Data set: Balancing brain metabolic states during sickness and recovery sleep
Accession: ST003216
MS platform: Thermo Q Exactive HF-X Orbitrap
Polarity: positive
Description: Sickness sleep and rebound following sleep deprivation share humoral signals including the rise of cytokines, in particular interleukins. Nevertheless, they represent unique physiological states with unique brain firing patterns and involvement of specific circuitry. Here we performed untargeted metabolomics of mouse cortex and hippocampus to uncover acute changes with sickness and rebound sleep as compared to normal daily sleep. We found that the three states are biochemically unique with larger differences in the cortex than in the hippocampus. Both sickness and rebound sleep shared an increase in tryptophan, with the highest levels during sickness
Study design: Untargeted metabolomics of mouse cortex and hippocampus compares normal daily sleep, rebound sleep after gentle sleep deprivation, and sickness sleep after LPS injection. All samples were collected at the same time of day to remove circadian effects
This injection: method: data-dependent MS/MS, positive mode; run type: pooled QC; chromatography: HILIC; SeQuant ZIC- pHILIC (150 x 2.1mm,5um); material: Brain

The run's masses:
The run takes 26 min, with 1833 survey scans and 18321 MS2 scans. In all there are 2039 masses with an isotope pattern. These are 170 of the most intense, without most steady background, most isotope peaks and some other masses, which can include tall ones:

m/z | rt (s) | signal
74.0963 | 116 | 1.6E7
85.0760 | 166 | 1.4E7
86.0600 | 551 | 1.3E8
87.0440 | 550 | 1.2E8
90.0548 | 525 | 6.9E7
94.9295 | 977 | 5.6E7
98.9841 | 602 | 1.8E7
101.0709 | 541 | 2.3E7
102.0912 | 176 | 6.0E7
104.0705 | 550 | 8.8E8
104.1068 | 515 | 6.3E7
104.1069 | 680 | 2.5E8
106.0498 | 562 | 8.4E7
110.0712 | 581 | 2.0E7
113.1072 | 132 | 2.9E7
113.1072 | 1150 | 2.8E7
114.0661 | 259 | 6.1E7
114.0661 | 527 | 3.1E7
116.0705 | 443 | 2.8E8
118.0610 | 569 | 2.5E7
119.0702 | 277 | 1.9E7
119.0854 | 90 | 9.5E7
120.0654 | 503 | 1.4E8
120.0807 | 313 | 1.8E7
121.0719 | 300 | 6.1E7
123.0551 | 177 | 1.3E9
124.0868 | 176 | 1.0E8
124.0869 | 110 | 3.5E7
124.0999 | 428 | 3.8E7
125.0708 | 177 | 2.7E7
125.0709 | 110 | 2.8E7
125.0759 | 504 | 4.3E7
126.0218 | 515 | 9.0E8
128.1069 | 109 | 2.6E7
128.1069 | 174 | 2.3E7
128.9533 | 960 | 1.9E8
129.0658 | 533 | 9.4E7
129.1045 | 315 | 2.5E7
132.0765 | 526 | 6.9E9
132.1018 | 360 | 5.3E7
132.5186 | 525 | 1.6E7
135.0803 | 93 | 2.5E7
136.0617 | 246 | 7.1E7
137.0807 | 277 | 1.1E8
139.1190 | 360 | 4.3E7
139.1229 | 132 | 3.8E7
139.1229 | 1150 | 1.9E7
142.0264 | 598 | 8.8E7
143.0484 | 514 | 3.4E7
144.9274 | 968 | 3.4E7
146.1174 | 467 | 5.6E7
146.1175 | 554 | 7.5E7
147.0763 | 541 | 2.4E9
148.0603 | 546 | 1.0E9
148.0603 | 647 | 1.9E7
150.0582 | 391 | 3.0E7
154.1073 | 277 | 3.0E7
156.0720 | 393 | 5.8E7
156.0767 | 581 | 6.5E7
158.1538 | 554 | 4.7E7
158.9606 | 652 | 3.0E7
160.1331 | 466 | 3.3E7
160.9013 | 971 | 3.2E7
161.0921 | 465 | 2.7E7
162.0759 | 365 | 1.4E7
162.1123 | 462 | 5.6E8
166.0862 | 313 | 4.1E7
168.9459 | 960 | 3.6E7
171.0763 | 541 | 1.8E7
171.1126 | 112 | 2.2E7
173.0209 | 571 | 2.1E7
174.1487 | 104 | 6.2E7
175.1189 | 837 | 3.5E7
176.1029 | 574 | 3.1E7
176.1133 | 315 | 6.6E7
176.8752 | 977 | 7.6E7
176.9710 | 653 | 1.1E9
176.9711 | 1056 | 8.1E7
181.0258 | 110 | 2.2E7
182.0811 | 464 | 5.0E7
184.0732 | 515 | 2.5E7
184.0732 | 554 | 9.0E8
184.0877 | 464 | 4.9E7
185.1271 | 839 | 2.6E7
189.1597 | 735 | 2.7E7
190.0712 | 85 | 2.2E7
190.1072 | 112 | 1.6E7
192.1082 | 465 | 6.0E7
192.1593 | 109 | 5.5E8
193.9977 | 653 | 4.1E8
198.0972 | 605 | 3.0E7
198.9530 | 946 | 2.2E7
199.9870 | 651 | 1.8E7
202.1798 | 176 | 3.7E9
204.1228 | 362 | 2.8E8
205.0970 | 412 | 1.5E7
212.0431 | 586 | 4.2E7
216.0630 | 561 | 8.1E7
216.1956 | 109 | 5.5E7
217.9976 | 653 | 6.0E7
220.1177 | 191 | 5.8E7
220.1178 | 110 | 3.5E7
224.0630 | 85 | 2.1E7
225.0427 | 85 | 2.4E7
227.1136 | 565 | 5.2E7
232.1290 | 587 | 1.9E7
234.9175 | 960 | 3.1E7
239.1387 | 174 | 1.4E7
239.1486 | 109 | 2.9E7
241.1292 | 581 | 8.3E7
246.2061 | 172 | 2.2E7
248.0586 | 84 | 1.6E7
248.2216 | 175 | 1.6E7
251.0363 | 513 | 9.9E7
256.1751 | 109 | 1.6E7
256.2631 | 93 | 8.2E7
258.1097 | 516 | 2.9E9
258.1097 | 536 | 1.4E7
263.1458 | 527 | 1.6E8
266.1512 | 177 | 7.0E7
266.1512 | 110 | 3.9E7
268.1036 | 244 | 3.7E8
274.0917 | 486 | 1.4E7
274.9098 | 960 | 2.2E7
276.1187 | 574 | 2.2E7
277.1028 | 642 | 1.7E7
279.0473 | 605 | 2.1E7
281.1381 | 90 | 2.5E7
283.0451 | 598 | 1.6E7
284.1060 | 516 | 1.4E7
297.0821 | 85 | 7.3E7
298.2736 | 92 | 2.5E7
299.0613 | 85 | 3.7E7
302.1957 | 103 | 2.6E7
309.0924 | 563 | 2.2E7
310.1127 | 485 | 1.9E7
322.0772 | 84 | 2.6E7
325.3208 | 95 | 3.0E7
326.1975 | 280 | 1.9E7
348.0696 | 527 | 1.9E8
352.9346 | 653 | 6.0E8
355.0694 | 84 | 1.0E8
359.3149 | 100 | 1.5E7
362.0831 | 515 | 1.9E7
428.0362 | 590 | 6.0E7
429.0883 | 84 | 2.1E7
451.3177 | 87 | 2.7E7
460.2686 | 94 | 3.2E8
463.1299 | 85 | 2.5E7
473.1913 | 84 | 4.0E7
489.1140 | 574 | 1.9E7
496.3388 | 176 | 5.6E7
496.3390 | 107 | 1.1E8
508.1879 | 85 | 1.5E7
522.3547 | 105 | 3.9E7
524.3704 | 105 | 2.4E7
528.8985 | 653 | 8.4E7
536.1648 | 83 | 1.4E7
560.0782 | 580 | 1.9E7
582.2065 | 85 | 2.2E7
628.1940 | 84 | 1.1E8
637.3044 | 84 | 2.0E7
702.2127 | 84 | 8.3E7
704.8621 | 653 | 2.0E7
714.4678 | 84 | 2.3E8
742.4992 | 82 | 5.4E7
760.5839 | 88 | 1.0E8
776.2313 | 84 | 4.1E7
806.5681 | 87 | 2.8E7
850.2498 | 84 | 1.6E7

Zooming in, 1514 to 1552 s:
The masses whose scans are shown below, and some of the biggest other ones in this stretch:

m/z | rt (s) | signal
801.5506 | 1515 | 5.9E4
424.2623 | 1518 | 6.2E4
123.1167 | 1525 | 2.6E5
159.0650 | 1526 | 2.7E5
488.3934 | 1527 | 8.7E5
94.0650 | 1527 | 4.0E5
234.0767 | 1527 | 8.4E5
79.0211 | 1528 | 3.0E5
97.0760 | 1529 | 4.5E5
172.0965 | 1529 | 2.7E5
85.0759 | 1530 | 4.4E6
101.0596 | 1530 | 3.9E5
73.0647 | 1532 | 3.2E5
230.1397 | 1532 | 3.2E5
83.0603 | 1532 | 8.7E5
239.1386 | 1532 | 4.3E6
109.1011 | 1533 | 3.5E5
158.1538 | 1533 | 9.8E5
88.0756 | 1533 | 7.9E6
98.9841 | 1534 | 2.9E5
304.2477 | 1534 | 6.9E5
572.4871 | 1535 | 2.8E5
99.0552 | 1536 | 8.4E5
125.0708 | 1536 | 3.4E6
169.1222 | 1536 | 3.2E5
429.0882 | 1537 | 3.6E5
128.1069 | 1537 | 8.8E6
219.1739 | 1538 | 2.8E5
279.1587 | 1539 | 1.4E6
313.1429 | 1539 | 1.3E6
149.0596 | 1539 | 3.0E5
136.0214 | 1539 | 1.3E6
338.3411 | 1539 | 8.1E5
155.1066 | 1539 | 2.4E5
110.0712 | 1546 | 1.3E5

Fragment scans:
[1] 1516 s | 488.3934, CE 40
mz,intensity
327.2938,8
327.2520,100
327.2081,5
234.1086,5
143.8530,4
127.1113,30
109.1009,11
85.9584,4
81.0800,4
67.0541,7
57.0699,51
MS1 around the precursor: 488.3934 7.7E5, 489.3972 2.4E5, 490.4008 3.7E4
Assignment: Ion formula probably C27H54NO6+.
Annotated peaks:
  327.2520 C19H35O4+
  127.1113 C8H15O+
  109.1009 C8H13+
  67.0541 C5H7+
  57.0699 C4H9+

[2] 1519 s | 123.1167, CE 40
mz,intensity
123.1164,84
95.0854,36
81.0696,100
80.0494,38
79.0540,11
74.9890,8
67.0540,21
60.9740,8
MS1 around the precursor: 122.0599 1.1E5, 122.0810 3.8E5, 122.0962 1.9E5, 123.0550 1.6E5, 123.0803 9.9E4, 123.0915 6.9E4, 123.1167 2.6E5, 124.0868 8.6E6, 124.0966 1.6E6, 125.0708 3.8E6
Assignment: The ion is C9H15+. (p = 1.00).
Annotated peaks:
  123.1164 C9H15+ (precursor)
  95.0854 C7H11+ (loss of C2H4)
  81.0696 C6H9+ (loss of C3H6)
  79.0540 C6H7+ (loss of C3H8)
  67.0540 C5H7+ (loss of C4H8)

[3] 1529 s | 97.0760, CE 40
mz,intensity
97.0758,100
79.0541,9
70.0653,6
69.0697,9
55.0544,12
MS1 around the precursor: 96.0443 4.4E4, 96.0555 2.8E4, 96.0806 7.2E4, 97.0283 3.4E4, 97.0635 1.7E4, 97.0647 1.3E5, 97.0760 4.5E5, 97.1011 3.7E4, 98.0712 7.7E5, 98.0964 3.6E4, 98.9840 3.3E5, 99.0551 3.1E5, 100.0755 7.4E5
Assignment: C5H9N2+; most likely C5H8N2 as [M+H]+. No structure assigned. (p = 0.87).
Candidates for C5H8N2 [M+H]+, with the chance of each:
  Pyrrolidine-1-carbonitrile, N#CN1CCCC1 15%
  4,5-dimethyl-1H-imidazole, Cc1nc[nH]c1C 6%
  something else 79%
Annotated peaks:
  97.0758 C5H9N2+ (precursor)
  70.0653 C4H8N+ (loss of HCN)
  55.0544 C4H7+ (loss of CH2N2)

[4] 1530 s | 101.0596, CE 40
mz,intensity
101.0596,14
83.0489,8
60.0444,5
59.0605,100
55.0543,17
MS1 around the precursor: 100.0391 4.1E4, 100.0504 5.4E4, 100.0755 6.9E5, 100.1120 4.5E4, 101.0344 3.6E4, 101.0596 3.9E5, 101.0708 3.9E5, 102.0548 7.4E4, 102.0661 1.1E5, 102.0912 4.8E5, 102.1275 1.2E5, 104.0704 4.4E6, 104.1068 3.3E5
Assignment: The ion is C5H9O2+. This scan alone may not settle the call. Much of the strong signal is not assigned to this ion. The spectrum may be mixed.

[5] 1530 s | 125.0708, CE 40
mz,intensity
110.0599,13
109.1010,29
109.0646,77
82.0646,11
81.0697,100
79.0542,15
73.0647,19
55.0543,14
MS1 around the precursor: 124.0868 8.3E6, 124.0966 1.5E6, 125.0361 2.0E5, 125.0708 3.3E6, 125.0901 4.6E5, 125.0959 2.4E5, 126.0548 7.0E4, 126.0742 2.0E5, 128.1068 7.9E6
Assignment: C6H9N2O+; most likely C6H8N2O as [M+H]+. No structure assigned.

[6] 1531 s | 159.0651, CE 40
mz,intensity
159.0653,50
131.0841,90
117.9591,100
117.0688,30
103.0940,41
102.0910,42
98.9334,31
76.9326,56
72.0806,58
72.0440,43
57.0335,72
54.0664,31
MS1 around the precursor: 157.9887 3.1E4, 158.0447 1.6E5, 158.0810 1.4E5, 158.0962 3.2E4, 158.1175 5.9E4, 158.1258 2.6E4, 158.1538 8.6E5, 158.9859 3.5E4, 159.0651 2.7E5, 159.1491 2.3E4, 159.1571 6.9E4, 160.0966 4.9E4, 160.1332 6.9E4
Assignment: Ion formula probably C7H11O4+. Possibly formed in the source.

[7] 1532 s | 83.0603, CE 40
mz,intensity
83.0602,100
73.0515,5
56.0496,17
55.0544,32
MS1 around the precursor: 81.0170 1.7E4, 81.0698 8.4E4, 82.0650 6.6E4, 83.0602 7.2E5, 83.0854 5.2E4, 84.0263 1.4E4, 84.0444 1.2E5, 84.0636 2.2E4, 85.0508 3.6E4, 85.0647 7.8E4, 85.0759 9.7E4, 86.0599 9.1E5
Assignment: C4H7N2+; most likely C4H6N2 as [M+H]+. No structure assigned.

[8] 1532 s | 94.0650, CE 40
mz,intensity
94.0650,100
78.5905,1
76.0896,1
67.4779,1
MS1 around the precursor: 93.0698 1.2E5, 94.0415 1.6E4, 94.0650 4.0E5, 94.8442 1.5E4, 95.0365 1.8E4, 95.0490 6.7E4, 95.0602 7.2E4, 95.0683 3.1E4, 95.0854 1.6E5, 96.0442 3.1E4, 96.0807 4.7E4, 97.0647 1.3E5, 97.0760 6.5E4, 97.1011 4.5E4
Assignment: The ion is C6H8N+. Another ion of the same compound would help confirm this.

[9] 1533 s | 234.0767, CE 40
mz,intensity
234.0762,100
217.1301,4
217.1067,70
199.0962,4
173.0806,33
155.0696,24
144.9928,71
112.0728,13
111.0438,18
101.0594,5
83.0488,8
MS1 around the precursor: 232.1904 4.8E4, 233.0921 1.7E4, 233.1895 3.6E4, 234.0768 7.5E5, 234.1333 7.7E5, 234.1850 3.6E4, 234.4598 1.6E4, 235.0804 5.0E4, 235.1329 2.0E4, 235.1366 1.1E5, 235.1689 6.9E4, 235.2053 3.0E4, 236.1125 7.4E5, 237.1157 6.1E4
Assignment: C7H17NNaO4S+; most likely C7H17NO4S as [M+Na]+. No structure assigned. The spectrum may be mixed.

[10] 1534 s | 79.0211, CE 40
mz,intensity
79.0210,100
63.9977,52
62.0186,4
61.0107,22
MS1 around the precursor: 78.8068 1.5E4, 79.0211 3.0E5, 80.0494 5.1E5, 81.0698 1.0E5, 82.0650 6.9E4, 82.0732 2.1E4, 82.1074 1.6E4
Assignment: Tentatively Dimethyl sulfoxide, C[S+](C)[O-] (C2H6OS, [M+H]+). (p = 0.65).
Candidates for C2H6OS [M+H]+, with the chance of each:
  Dimethyl sulfoxide, C[S+](C)[O-] 65%
  something else 35%
Annotated peaks:
  79.0210 C2H7OS+ (precursor)
  61.0107 C2H5S+ (loss of H2O)

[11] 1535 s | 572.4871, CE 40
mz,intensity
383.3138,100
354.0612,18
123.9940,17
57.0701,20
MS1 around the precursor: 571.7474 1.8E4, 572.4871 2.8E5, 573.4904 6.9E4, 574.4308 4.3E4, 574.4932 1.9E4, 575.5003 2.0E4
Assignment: Ion formula probably C33H66NO6+.
Annotated peaks:
  383.3138 C23H43O4+
  57.0701 C4H9+

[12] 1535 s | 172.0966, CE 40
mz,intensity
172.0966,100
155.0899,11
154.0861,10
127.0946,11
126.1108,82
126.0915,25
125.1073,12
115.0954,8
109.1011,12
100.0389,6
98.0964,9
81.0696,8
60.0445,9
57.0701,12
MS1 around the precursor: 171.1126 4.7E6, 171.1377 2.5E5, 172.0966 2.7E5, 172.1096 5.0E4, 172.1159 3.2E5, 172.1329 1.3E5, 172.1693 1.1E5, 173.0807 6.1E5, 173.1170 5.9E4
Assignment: The ion is C8H14NO3+. The spectrum may be mixed.

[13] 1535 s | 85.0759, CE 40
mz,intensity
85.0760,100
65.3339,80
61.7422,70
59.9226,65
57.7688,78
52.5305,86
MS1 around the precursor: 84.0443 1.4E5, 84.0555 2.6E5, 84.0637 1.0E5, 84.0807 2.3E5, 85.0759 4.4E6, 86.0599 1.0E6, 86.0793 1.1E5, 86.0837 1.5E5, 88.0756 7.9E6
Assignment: Ion formula probably C4H9N2+. This scan alone may not settle the call. Much of the strong signal is not assigned to this ion.

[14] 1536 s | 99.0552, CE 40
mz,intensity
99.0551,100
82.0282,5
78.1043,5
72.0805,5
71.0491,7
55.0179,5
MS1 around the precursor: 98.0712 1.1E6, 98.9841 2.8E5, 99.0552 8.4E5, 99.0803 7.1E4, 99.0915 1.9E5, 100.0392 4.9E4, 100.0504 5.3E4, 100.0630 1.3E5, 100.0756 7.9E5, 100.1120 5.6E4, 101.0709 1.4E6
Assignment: C4H7N2O+; most likely C4H6N2O as [M+H]+. No structure assigned.

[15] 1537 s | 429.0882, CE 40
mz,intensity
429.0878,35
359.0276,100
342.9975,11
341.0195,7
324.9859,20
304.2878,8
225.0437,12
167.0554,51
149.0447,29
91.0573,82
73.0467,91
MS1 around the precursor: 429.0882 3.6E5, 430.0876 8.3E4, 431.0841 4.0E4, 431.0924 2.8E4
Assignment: Likely siloxane background ion. (p = 0.95)

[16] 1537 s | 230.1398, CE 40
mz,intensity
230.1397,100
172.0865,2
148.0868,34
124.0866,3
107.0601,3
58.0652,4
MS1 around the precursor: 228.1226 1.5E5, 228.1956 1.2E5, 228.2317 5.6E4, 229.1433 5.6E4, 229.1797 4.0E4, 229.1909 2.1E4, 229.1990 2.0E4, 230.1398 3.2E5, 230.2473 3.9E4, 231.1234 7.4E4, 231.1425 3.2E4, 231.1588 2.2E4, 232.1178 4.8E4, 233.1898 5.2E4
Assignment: The ion is C12H16N5+. (p = 0.98).
Annotated peaks:
  230.1397 C12H16N5+ (precursor)
  172.0865 C10H10N3+ (loss of C2H6N2)
  148.0868 C8H10N3+ (loss of C4H6N2)
  124.0866 C6H10N3+
  107.0601 C6H7N2+
  58.0652 C3H8N+

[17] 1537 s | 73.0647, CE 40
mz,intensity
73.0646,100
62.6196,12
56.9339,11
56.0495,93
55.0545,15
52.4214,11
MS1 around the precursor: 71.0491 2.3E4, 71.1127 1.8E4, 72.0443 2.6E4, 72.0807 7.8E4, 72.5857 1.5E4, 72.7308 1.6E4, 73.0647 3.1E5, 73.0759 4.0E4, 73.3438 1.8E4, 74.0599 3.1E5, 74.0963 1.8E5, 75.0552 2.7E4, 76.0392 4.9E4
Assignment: C4H9O+; most likely C4H8O as [M+H]+. No structure assigned.

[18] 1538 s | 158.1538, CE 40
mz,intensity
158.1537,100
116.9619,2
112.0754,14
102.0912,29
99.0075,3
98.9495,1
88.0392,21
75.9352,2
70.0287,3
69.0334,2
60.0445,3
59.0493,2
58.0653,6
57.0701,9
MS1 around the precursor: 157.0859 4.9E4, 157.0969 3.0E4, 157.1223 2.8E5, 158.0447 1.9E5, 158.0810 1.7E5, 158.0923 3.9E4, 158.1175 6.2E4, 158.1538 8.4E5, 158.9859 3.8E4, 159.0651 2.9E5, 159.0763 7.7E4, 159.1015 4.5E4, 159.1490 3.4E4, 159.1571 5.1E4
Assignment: The ion is C9H20NO+. (p = 0.92).
Candidates for C9H19NO [M+H]+, with the chance of each:
  N,N-dibutylformamide, CCCCN(C=O)CCCC 12%
  something else 88%
Annotated peaks:
  158.1537 C9H20NO+ (precursor)
  102.0912 C5H12NO+ (loss of C4H8)
  69.0334 C4H5O+
  60.0445 C2H6NO+ (loss of C7H14)
  59.0493 C3H7O+ (loss of C6H13N)
  58.0653 C3H8N+
  57.0701 C4H9+

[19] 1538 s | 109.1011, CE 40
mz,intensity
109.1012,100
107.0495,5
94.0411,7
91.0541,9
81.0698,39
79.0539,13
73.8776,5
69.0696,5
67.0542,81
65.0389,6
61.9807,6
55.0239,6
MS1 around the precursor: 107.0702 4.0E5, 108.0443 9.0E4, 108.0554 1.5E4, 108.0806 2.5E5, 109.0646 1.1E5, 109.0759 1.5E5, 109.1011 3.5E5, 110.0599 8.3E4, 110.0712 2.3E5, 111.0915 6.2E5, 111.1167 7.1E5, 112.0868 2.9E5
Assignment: The ion is C8H13+. (p = 1.00).
Annotated peaks:
  109.1012 C8H13+ (precursor)
  81.0698 C6H9+ (loss of C2H4)
  79.0539 C6H7+ (loss of C2H6)
  69.0696 C5H9+ (loss of C3H4)
  67.0542 C5H7+ (loss of C3H6)
  65.0389 C5H5+ (loss of C3H8)

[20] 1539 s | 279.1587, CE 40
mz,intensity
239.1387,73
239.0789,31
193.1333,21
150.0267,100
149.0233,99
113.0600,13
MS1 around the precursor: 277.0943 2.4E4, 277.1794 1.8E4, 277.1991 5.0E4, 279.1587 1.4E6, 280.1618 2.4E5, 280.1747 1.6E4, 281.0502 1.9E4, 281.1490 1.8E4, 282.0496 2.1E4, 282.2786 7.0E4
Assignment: The ion is C16H23O4+. Much of the strong signal is not assigned to this ion.

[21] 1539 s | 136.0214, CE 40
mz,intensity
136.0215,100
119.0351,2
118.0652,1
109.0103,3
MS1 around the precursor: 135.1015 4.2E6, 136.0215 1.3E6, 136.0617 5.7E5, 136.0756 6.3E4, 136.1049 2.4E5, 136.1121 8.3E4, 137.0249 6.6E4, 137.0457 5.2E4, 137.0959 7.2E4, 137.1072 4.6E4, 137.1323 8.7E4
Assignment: The ion is C7H6NS+. (p = 0.92).
Annotated peaks:
  136.0215 C7H6NS+ (precursor)
  109.0103 C6H5S+ (loss of HCN)

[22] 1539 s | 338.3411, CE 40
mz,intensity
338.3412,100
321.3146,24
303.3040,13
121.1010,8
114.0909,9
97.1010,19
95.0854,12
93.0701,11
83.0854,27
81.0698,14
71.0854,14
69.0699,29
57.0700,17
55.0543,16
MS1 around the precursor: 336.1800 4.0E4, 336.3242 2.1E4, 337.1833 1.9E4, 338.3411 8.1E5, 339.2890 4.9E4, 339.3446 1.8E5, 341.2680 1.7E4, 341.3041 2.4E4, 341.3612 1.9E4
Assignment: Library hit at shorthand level: FA 22:1 amide | C22H43NO | [M+H]+. Double-bond position and branching are not determined. (fatty acid amide).
Annotated peaks:
  338.3412 C22H44NO+ (precursor)
  321.3146 C22H41O+ (loss of NH3)
  303.3040 C22H39+ (loss of H2O + NH3)
  121.1010 C9H13+
  114.0909 C6H12NO+
  97.1010 C7H13+
  95.0854 C7H11+
  93.0701 C7H9+
  83.0854 C6H11+
  81.0698 C6H9+
  71.0854 C5H11+
  69.0699 C5H9+
  57.0700 C4H9+
  55.0543 C4H7+

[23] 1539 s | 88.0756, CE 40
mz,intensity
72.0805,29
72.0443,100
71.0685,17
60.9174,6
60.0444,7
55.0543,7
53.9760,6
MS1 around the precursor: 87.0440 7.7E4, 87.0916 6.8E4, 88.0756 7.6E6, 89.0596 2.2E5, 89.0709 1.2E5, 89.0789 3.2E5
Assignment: The ion is C4H10NO+. Possibly formed in the source. (p = 1.00).
Annotated peaks:
  72.0443 C3H6NO+ (loss of CH4)
  60.0444 C2H6NO+ (loss of C2H4)

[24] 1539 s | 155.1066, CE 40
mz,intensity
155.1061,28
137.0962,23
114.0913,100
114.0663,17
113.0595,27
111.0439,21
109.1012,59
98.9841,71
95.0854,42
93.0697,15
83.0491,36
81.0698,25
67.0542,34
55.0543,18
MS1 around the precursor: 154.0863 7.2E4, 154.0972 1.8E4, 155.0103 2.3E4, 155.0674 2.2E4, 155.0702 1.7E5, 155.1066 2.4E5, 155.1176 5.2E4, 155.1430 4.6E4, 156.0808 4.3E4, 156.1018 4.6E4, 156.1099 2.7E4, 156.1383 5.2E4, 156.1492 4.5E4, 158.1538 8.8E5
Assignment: C9H15O2+; most likely C9H14O2 as [M+H]+. No structure assigned. (p = 0.89) The spectrum may be mixed.
Annotated peaks:
  155.1061 C9H15O2+ (precursor)
  137.0962 C9H13O+ (loss of H2O)
  113.0595 C6H9O2+ (loss of C3H6)
  111.0439 C6H7O2+ (loss of C3H8)
  109.1012 C8H13+ (loss of CH2O2)
  95.0854 C7H11+ (loss of C2H4O2)
  93.0697 C7H9+ (loss of C2H6O2)
  83.0491 C5H7O+ (loss of C4H8O)
  81.0698 C6H9+ (loss of C3H6O2)
  67.0542 C5H7+ (loss of C4H8O2)
  55.0543 C4H7+

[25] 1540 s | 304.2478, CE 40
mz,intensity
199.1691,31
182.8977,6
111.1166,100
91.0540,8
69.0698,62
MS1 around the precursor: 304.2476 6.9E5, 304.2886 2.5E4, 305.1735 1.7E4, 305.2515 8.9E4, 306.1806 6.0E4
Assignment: The ion is C16H34NO4+. (p = 1.00). Likely class: Carboxylic acids and derivatives.
Annotated peaks:
  199.1691 C12H23O2+
  111.1166 C8H15+
  91.0540 C7H7+
  69.0698 C5H9+

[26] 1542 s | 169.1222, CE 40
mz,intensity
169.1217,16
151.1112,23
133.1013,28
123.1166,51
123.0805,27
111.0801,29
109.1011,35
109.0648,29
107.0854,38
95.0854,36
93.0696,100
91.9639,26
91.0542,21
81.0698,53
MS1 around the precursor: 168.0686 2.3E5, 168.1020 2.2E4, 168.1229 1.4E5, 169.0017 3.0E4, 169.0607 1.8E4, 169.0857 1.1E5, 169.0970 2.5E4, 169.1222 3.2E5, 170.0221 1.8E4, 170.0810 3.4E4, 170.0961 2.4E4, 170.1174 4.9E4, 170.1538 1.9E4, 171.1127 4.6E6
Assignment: C10H17O2+; most likely C10H16O2 as [M+H]+. No structure assigned. (p = 0.98). Likely class: Lactones.
Annotated peaks:
  169.1217 C10H17O2+ (precursor)
  151.1112 C10H15O+ (loss of H2O)
  133.1013 C10H13+ (loss of 2 H2O)
  123.1166 C9H15+ (loss of CH2O2)
  123.0805 C8H11O+ (loss of C2H6O)
  111.0801 C7H11O+ (loss of C3H6O)
  109.1011 C8H13+ (loss of C2H4O2)
  109.0648 C7H9O+ (loss of C3H8O)
  107.0854 C8H11+ (loss of C2H6O2)
  95.0854 C7H11+ (loss of C3H6O2)
  93.0696 C7H9+ (loss of C3H8O2)
  91.0542 C7H7+
  81.0698 C6H9+ (loss of C4H8O2)

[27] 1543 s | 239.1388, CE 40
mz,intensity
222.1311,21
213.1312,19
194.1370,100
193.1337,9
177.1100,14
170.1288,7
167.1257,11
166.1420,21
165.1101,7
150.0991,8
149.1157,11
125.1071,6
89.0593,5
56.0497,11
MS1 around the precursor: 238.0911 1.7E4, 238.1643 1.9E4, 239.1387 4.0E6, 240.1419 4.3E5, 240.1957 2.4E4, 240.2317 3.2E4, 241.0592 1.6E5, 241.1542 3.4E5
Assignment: The ion is C12H19N2O3+. Another ion of the same compound would help confirm this. Much of the strong signal is not assigned to this ion.

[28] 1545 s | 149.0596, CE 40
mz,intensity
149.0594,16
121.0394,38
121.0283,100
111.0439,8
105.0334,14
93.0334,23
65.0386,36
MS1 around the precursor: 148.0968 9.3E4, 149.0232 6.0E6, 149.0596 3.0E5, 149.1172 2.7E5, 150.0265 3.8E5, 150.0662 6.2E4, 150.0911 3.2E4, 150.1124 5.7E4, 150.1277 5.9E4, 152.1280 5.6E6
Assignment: The ion is C9H9O2+. (p = 1.00).
Candidates for C9H10O3 [M+H-H2O]+, with the chance of each:
  Ethyl salicylate, CCOC(=O)c1ccccc1O 20%
  2-Ethoxybenzoic acid, CCOc1ccccc1C(=O)O 3%
  something else 77%
Annotated peaks:
  149.0594 C9H9O2+ (precursor)
  121.0283 C7H5O2+ (loss of C2H4)
  111.0439 C6H7O2+ (loss of C3H2)
  105.0334 C7H5O+ (loss of C2H4O)
  93.0334 C6H5O+ (loss of C3H4O)
  65.0386 C5H5+ (loss of C4H4O2)

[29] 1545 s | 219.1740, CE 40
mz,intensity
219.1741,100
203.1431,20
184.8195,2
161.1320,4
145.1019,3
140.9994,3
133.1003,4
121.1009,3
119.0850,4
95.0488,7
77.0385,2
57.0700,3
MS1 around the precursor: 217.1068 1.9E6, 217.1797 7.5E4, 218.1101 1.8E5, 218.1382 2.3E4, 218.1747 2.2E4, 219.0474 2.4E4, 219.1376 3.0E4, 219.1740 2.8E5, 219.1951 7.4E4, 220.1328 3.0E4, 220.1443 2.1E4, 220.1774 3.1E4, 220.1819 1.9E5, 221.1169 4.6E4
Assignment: The ion is C15H23O+. (p = 1.00).
Annotated peaks:
  219.1741 C15H23O+ (precursor)
  203.1431 C14H19O+ (loss of CH4)
  161.1320 C12H17+ (loss of C3H6O)
  145.1019 C11H13+ (loss of C4H10O)
  133.1003 C10H13+ (loss of C5H10O)
  121.1009 C9H13+ (loss of C6H10O)
  119.0850 C9H11+
  95.0488 C6H7O+
  77.0385 C6H5+
  57.0700 C4H9+

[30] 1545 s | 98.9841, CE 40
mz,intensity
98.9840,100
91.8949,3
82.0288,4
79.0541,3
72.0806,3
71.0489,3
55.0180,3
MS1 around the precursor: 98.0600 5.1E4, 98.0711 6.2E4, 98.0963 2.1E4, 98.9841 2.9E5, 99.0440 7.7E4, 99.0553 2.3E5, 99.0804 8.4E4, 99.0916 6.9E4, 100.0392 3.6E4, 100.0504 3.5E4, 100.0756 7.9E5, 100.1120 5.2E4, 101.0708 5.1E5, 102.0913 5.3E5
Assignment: Ion formula probably C2H4KO2+. Possibly formed in the source. The spectrum may be mixed.

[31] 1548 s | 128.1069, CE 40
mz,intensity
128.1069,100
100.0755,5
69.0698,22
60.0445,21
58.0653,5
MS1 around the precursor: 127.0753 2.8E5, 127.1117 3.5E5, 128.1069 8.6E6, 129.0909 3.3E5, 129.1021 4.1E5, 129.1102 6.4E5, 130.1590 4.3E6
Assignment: The ion is C7H14NO+. (p = 1.00).
Candidates for C7H13NO [M+H]+, with the chance of each:
  N-cyclopentylacetamide, CC(=O)NC1CCCC1 17%
  2,4,4-trimethyl-5,6-dihydro-1,3-oxazine, CC1=NC(C)(C)CCO1 4%
  something else 79%
Annotated peaks:
  128.1069 C7H14NO+ (precursor)
  100.0755 C5H10NO+ (loss of C2H4)
  69.0698 C5H9+ (loss of C2H5NO)
  60.0445 C2H6NO+ (loss of C5H8)
  58.0653 C3H8N+ (loss of C4H6O)

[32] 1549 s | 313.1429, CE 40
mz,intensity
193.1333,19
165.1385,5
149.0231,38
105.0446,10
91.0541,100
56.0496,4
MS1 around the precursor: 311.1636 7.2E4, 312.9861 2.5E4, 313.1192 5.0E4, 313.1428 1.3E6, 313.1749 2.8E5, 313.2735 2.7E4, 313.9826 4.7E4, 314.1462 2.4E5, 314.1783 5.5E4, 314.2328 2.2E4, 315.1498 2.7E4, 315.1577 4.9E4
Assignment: By mass alone: 105.0446 C6H5N2+, 91.0541 C7H7+.

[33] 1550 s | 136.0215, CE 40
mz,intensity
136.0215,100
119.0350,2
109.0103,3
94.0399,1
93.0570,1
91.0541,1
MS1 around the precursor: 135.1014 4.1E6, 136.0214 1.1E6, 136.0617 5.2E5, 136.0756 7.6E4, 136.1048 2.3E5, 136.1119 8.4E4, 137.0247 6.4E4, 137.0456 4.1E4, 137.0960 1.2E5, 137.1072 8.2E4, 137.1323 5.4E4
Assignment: Ion formula probably C7H6NS+.

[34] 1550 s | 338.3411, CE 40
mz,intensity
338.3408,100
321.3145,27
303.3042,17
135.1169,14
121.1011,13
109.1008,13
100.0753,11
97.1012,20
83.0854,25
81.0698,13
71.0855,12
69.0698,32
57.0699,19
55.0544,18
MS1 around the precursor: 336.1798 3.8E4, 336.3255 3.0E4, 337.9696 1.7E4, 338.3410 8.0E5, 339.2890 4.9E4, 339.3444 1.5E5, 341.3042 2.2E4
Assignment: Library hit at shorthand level: FA 22:1 amide | C22H43NO | [M+H]+. Class: fatty acid amide.
Annotated peaks:
  338.3408 C22H44NO+ (precursor)
  321.3145 C22H41O+ (loss of NH3)
  303.3042 C22H39+ (loss of H2O + NH3)
  135.1169 C10H15+
  121.1011 C9H13+
  109.1008 C8H13+
  100.0753 C5H10NO+
  97.1012 C7H13+
  83.0854 C6H11+
  81.0698 C6H9+
  71.0855 C5H11+
  69.0698 C5H9+
  57.0699 C4H9+
  55.0544 C4H7+

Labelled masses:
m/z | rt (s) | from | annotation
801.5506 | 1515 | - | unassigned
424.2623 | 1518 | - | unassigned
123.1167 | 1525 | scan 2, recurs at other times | C9H15+ (perhaps background, or a peak's tail)
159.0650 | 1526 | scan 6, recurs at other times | tentatively C7H11O4+ (perhaps background, or a peak's tail)
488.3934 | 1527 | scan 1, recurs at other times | tentatively C27H54NO6+ (perhaps background, or a peak's tail)
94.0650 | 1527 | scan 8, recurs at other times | probably C6H8N+ (perhaps background, or a peak's tail)
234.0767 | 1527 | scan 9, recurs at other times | probably C7H17NO4S [M+Na]+ (the spectrum may be mixed) (perhaps background, or a peak's tail)
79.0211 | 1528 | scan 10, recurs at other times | tentatively Dimethyl sulfoxide, C2H6OS [M+H]+, usually a lab contaminant (perhaps background, or a peak's tail)
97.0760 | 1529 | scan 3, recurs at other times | probably C5H8N2 [M+H]+ (perhaps background, or a peak's tail)
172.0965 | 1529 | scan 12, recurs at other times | probably C8H14NO3+ (the spectrum may be mixed) (perhaps background, or a peak's tail)
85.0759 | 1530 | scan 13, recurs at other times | tentatively C4H9N2+ (the spectrum may be mixed) (perhaps background, or a peak's tail)
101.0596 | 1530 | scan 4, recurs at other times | probably C5H9O2+ (the spectrum may be mixed) (perhaps background, or a peak's tail)
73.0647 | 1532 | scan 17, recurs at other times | probably C4H8O [M+H]+ (perhaps background, or a peak's tail)
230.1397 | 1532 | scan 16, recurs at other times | C12H16N5+ (perhaps background, or a peak's tail)
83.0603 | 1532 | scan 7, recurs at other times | probably C4H6N2 [M+H]+ (perhaps background, or a peak's tail)
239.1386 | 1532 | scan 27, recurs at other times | probably C12H19N2O3+ (the spectrum may be mixed) (perhaps background, or a peak's tail)
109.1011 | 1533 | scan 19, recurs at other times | C8H13+ (perhaps background, or a peak's tail)
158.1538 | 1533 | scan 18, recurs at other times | C9H20NO+ (perhaps background, or a peak's tail)
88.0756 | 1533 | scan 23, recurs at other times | C4H10NO+ (perhaps background, or a peak's tail)
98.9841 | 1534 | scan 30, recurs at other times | tentatively C2H4KO2+ (the spectrum may be mixed) (perhaps background, or a peak's tail)
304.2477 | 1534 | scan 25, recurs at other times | C16H34NO4+ (perhaps background, or a peak's tail)
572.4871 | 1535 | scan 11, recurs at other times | tentatively C33H66NO6+ (perhaps background, or a peak's tail)
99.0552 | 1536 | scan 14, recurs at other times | probably C4H6N2O [M+H]+ (perhaps background, or a peak's tail)
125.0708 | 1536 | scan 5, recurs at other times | probably C6H8N2O [M+H]+ (perhaps background, or a peak's tail)
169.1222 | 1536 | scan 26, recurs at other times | probably C10H16O2 [M+H]+ (perhaps background, or a peak's tail)
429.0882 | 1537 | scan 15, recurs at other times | probably a siloxane background ion (perhaps background, or a peak's tail)
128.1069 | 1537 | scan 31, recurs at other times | C7H14NO+ (perhaps background, or a peak's tail)
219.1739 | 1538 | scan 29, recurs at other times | C15H23O+ (perhaps background, or a peak's tail)
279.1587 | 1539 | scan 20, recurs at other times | probably C16H23O4+ (the spectrum may be mixed) (perhaps background, or a peak's tail)
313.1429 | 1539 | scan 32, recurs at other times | unassigned (perhaps background, or a peak's tail)
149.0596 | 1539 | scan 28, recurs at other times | C9H9O2+ (perhaps background, or a peak's tail)
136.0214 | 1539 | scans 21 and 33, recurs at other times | C7H6NS+ (perhaps background, or a peak's tail)
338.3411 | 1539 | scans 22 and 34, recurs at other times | putatively FA 22:1 amide, C22H43NO [M+H]+, usually a lab contaminant (perhaps background, or a peak's tail)
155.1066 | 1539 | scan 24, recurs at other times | probably C9H14O2 [M+H]+ (the spectrum may be mixed) (perhaps background, or a peak's tail)
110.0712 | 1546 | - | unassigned